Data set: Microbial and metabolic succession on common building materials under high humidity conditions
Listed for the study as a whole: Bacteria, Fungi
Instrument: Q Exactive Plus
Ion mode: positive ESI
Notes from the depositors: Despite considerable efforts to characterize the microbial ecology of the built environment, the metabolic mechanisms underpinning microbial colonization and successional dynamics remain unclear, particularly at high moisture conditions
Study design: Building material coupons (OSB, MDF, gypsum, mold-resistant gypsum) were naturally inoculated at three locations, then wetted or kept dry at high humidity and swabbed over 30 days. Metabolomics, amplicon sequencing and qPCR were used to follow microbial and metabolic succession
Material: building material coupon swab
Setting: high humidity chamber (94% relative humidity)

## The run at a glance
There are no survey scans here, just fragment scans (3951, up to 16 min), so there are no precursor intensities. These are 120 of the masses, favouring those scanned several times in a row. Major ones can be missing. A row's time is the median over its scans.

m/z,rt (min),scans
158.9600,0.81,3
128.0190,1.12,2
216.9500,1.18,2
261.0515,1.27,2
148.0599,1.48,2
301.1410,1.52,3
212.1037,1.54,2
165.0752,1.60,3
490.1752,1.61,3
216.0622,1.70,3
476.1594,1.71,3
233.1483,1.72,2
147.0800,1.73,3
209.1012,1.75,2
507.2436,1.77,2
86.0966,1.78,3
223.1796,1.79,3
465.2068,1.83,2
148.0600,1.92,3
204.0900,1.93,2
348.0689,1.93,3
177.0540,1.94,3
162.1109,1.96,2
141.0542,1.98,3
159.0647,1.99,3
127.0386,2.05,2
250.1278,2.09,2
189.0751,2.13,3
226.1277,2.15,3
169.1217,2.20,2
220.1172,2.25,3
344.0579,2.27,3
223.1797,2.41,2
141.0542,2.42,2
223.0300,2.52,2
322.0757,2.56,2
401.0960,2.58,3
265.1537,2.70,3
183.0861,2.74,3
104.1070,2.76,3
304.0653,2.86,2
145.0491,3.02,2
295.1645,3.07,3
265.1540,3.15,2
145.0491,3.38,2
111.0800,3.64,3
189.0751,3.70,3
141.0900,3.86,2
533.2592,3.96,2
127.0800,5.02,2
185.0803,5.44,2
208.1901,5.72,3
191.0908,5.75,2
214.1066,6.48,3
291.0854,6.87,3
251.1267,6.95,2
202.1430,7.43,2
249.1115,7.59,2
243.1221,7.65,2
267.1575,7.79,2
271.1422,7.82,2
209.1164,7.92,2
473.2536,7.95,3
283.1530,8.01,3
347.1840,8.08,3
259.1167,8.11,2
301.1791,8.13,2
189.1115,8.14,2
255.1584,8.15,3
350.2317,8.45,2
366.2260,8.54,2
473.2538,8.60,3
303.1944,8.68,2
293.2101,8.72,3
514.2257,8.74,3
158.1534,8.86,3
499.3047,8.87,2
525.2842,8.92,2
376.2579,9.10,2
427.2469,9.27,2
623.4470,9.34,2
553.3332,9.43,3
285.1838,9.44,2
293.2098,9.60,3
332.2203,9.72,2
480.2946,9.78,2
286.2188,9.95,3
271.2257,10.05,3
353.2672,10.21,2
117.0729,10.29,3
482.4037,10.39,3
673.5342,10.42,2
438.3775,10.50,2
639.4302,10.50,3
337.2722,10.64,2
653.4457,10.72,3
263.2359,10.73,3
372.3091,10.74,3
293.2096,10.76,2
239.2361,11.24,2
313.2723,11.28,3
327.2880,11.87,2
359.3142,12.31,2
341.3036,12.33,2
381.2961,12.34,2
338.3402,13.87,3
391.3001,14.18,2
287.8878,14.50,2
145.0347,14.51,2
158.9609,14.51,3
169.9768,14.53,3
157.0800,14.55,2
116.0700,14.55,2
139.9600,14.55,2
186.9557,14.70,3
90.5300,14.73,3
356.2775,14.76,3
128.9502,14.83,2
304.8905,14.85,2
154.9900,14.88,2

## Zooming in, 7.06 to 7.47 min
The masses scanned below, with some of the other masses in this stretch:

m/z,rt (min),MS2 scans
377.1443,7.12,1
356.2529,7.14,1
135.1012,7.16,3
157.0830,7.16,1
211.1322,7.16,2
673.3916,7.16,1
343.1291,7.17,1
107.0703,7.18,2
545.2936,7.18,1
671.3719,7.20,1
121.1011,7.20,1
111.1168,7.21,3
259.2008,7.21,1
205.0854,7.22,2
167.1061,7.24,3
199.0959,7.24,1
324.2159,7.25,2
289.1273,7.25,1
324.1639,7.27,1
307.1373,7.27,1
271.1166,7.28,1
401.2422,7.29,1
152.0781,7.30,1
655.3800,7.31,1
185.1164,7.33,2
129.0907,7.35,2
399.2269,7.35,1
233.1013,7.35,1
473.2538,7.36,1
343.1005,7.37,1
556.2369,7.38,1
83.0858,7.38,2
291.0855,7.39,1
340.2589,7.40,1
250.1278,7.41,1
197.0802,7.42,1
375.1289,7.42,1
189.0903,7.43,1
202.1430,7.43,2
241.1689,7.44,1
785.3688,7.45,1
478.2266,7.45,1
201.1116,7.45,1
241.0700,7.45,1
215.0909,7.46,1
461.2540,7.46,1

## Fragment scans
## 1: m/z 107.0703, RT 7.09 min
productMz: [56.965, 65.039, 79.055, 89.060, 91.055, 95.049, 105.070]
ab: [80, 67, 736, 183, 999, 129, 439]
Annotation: Ion formula C4H11O3+; adduct and structure open. This scan alone may not settle the call. Much of the strong signal is not assigned to this ion.

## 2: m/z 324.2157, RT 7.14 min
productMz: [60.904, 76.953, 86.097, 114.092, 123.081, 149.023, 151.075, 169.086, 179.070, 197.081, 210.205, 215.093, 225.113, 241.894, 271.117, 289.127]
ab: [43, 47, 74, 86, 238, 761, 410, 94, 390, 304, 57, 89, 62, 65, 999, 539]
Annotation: Ion formula C18H30NO4+; adduct and structure open. (p = 0.97).
Annotated peaks:
123.081 C8H11O+
149.023 C8H5O3+
151.075 C9H11O2+
169.086 C9H13O3+
179.070 C10H11O3+
197.081 C10H13O4+

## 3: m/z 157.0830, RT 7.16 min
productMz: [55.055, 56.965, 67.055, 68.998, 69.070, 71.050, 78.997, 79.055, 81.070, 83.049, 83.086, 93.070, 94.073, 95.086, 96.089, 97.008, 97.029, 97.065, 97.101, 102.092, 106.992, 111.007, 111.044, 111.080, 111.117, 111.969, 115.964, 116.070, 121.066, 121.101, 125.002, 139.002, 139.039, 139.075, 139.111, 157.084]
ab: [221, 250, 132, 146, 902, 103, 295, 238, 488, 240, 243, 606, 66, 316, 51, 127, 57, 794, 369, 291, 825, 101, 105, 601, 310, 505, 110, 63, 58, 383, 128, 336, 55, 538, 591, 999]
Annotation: Tentative composition C6H14NaO3+. This scan alone may not settle the call.

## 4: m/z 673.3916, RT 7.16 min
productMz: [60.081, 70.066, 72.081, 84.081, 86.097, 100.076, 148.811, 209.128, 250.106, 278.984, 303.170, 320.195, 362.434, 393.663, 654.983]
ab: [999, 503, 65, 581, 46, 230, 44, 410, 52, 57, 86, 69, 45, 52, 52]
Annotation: Low-mass fragments fit 100.076 C5H10NO+, 84.081 C5H10N+, 70.066 C4H8N+. Formula: undetermined. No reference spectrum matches.

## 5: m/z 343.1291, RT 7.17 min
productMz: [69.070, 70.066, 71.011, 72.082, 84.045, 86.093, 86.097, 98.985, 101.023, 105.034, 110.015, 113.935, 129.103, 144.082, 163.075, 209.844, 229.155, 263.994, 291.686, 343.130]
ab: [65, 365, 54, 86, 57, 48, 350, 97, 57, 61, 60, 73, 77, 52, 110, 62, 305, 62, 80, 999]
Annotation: Low-mass fragments fit 129.103 C6H13N2O+, 101.023 C4H5O3+, 86.097 C5H12N+, 84.045 C4H6NO+, 70.066 C4H8N+, 69.070 C5H9+. Formula: undetermined. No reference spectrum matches.

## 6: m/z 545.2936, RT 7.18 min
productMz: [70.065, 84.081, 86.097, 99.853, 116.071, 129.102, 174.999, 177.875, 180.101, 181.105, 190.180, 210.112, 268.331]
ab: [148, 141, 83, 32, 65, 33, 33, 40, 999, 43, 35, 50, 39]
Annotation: Low-mass fragments fit 116.071 C5H10NO2+, 86.097 C5H12N+, 84.081 C5H10N+, 70.065 C4H8N+. Formula: undetermined. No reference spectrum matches.

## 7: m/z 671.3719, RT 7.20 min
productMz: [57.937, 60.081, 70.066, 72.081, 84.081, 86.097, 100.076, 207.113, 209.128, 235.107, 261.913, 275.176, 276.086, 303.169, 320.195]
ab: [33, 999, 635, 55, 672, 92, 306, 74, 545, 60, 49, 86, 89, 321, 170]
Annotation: Low-mass fragments fit 100.076 C5H10NO+, 86.097 C5H12N+, 84.081 C5H10N+, 72.081 C4H10N+, 70.066 C4H8N+. Formula: undetermined. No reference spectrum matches.

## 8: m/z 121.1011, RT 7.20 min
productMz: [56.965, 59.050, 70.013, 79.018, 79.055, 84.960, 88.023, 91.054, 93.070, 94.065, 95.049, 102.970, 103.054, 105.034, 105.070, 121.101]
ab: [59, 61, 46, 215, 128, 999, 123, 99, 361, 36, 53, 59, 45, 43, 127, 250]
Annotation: Ion formula C9H13+; adduct and structure open. This scan alone may not settle the call. Much of the strong signal is not assigned to this ion.

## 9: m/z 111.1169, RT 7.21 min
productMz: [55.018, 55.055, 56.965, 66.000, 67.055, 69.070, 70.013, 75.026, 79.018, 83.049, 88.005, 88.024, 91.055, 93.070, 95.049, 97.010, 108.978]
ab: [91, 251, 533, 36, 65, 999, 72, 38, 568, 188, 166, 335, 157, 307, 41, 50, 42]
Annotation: Ion formula C8H15+; adduct and structure open. This scan alone may not settle the call.

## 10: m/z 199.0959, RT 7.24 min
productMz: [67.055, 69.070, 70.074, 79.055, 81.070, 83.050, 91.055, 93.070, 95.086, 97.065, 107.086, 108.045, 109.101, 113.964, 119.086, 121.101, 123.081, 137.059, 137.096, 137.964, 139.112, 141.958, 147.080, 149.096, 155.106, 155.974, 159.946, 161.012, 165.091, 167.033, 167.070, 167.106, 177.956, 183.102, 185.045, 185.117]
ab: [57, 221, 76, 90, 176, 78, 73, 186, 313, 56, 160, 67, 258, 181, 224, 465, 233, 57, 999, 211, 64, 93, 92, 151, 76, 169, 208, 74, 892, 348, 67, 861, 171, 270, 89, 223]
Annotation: Likely formula C10H14O4 ([M+H]+, ion C10H15O4+).

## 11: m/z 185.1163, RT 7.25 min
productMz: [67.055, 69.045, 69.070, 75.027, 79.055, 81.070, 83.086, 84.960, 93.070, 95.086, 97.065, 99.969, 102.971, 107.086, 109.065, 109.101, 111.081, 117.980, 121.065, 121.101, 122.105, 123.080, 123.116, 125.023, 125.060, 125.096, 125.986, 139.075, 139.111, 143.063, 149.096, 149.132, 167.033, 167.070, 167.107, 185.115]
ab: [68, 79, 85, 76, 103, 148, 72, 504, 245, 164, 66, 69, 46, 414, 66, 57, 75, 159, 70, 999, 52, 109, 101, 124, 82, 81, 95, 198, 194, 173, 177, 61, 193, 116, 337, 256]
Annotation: Likely formula C10H16O3 ([M+H]+, ion C10H17O3+). (p = 0.81).
Annotated peaks:
67.055 C5H7+
69.070 C5H9+
79.055 C6H7+
81.070 C6H9+
83.086 C6H11+
93.070 C7H9+
95.086 C7H11+
97.065 C6H9O+
107.086 C8H11+
109.065 C7H9O+
109.101 C8H13+
111.081 C7H11O+
121.065 C8H9O+
121.101 C9H13+
123.080 C8H11O+
123.116 C9H15+
125.060 C7H9O2+
125.096 C8H13O+
139.075 C8H11O2+
139.111 C9H15O+
149.096 C10H13O+
167.107 C10H15O2+

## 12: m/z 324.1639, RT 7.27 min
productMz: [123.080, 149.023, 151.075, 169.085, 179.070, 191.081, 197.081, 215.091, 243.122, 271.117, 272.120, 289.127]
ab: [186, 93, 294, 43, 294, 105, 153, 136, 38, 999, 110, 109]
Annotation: Tentatively the lipid MG 10:2;O4 (C13H22O8, [M+NH4]+). (p = 0.54).
Annotated peaks:
123.080 C8H11O+
149.023 C8H5O3+
151.075 C9H11O2+
169.085 C9H13O3+
179.070 C10H11O3+
197.081 C10H13O4+
215.091 C10H15O5+
271.117 C13H19O6+
289.127 C13H21O7+

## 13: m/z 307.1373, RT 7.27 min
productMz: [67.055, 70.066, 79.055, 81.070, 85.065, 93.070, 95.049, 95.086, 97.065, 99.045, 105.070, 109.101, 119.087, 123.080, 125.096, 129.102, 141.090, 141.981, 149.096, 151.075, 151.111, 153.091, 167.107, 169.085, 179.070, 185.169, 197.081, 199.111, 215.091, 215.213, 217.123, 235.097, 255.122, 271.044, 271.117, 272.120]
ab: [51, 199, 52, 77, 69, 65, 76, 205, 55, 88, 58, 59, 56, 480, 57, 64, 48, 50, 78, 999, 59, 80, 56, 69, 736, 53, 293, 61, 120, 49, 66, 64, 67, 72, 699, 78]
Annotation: Comes out with scan 12, and together they fit one molecule, C13H22O8, as [M+NH4]+ there and [M+H]+ here. Going by this scan only: Precursor loses 2 H2O to 271.117. Low-mass fragments fit 167.107 C10H15O2+, 151.111 C10H15O+, 149.096 C10H13O+, 129.102 C6H13N2O+, 125.096 C8H13O+, 123.080 C8H11O+, 109.101 C8H13+, 105.070 C8H9+, 99.045 C5H7O2+, 97.065 C6H9O+, 95.086 C7H11+, 95.049 C6H7O+, 93.070 C7H9+, 85.065 C5H9O+, 81.070 C6H9+, 79.055 C6H7+, 70.066 C4H8N+, 67.055 C5H7+. Formula: undetermined. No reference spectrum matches.

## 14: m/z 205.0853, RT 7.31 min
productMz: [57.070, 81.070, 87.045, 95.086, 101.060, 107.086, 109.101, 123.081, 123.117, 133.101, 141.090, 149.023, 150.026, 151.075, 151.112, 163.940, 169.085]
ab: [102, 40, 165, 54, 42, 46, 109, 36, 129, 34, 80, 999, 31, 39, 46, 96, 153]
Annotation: [M+H-H2O]+ of C12H14O4, probably Monobutyl phthalate, CCCCOC(=O)c1ccccc1C(=O)O. (p = 0.78).
Annotated peaks:
57.070 C4H9+ (*CCCC)
81.070 C6H9+
87.045 C4H7O2+
101.060 C5H9O2+ (*C(=O)OCCCC)
107.086 C8H11+
149.023 C8H5O3+ (*C(=O)c1ccccc1C(=O)O)
Candidates for C12H14O4 [M+H-H2O]+, with the chance of each:
Monobutyl phthalate, CCCCOC(=O)c1ccccc1C(=O)O, p=78%
Diethyl phthalate, CCOC(=O)c1ccccc1C(=O)OCC, p=4%
none of these, p=18%

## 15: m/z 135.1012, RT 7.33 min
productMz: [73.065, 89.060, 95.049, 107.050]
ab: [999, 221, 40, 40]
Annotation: [M+H]+ of C6H14O3, probably 2-(2-Ethoxyethoxy)ethanol, CCOCCOCCO. (p = 0.80). Likely class: Organooxygen compounds.
Annotated peaks:
73.065 C4H9O+ (*CCOCC)
89.060 C4H9O2+
Candidates for C6H14O3 [M+H]+, with the chance of each:
2-(2-Ethoxyethoxy)ethanol, CCOCCOCCO, p=80%
none of these, p=20%

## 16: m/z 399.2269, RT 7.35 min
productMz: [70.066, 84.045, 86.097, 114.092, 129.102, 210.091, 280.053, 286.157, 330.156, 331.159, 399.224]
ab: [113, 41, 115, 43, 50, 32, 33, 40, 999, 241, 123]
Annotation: Tentative composition C23H31N2O4+.

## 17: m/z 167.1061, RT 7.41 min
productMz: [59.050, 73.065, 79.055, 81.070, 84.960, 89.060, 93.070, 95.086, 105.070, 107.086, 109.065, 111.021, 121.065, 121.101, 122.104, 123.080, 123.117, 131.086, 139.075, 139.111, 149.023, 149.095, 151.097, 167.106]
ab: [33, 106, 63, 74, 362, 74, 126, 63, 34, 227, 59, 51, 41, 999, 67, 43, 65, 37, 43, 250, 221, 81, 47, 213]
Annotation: Likely formula C10H14O2 ([M+H]+, ion C10H15O2+). (p = 0.78).
Annotated peaks:
73.065 C4H9O+
79.055 C6H7+
81.070 C6H9+
93.070 C7H9+
95.086 C7H11+
107.086 C8H11+
109.065 C7H9O+
121.065 C8H9O+
121.101 C9H13+
123.080 C8H11O+
123.117 C9H15+
139.075 C8H11O2+
139.111 C9H15O+
149.095 C10H13O+
167.106 C10H15O2+ (precursor)
Candidates for C10H14O2 [M+H]+, with the chance of each:
C=C(C)C1CC(=O)C2(C)OC2C1, p=17%
Nepetalactone, CC1=COC(=O)C2C(C)CCC12, p=11%
Wine lactone, CC1=CC2OC(=O)C(C)C2CC1, p=7%
none of these, p=65%

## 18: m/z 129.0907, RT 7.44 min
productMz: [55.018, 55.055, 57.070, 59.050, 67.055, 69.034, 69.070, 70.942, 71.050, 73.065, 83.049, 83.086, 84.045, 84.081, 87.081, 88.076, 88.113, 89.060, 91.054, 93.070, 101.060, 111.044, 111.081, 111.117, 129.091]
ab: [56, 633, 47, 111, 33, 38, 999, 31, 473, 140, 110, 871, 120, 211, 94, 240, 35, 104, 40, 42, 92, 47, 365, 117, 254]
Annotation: Precursor loses H2O to 111.081, CH2O2 to 83.086, C2H6O to 83.049, C2H4O2 to 69.070. Low-mass fragments fit 111.081 C7H11O+, 101.060 C5H9O2+, 89.060 C4H9O2+, 88.076 C4H10NO+, 87.081 C5H11O+, 84.081 C5H10N+, 84.045 C4H6NO+, 83.086 C6H11+, 83.049 C5H7O+, 73.065 C4H9O+, 71.050 C4H7O+, 69.070 C5H9+, 59.050 C3H7O+, 55.018 C3H3O+. Formula: undetermined. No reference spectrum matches.

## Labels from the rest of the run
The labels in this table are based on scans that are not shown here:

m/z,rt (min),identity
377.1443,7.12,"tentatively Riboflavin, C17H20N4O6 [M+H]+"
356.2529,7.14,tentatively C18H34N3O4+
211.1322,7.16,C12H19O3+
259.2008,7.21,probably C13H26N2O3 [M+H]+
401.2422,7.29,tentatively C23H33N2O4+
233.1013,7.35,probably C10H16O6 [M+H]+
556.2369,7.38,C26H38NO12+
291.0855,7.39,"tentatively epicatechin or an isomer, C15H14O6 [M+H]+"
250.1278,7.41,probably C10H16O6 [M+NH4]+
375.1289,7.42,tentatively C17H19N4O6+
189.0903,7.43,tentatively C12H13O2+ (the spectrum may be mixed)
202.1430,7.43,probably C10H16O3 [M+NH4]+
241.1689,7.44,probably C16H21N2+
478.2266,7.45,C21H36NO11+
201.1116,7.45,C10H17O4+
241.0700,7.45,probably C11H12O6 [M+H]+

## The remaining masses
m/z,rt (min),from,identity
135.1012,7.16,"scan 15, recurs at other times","likely 2-(2-Ethoxyethoxy)ethanol, C6H14O3 [M+H]+, usually a lab contaminant (perhaps background, or a peak's tail)"
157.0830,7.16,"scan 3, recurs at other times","tentatively C6H14NaO3+ (perhaps background, or a peak's tail)"
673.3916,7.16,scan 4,unlabelled
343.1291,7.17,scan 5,unlabelled
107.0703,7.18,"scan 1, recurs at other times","probably C4H11O3+ (the spectrum may be mixed) (perhaps background, or a peak's tail)"
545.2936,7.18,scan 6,unlabelled
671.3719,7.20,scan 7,unlabelled
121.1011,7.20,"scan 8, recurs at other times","probably C9H13+ (the spectrum may be mixed) (perhaps background, or a peak's tail)"
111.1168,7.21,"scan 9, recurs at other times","probably C8H15+ (perhaps background, or a peak's tail)"
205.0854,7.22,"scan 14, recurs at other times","likely Monobutyl phthalate, C12H14O4 [M+H-H2O]+, usually a lab contaminant (perhaps background, or a peak's tail)"
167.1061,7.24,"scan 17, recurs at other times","probably C10H14O2 [M+H]+ (perhaps background, or a peak's tail)"
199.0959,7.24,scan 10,probably C10H14O4 [M+H]+
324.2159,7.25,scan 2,C18H30NO4+
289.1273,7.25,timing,probably [M+H-H2O]+ of the molecule that gives 324.1639 (tentatively MG 10:2;O4)
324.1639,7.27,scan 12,"tentatively MG 10:2;O4, C13H22O8 [M+NH4]+"
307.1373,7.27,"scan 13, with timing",probably [M+H]+ of the molecule that gives 324.1639 (tentatively MG 10:2;O4)
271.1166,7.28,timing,probably [M+H-2H2O]+ of the molecule that gives 324.1639 (tentatively MG 10:2;O4)
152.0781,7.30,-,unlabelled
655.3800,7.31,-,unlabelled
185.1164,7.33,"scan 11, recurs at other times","probably C10H16O3 [M+H]+ (perhaps background, or a peak's tail)"
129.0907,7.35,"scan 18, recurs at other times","unlabelled (perhaps background, or a peak's tail)"
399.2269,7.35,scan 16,tentatively C23H31N2O4+
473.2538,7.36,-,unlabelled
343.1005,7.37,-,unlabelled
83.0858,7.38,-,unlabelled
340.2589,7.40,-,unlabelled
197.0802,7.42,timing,probably [M+H-2H2O]+ of the molecule that gives 233.1013 (C10H16O6)
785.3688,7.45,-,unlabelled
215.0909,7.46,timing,probably [M+H-H2O]+ of the molecule that gives 250.1278 (C10H16O6)
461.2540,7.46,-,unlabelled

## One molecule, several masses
- At 7.27 min, 4 masses probably come from one molecule, tentatively MG 10:2;O4 (C13H22O8): 324.1639 [M+NH4]+, 307.1373 [M+H]+, 289.1273 [M+H-H2O]+ and 271.1166 [M+H-2H2O]+.
- At 7.35 min, 2 masses probably come from one molecule, C10H16O6: 233.1013 [M+H]+ and 197.0802 [M+H-2H2O]+.
- At 7.41 min, 2 masses probably come from one molecule, C10H16O6: 250.1278 [M+NH4]+ and 215.0909 [M+H-H2O]+.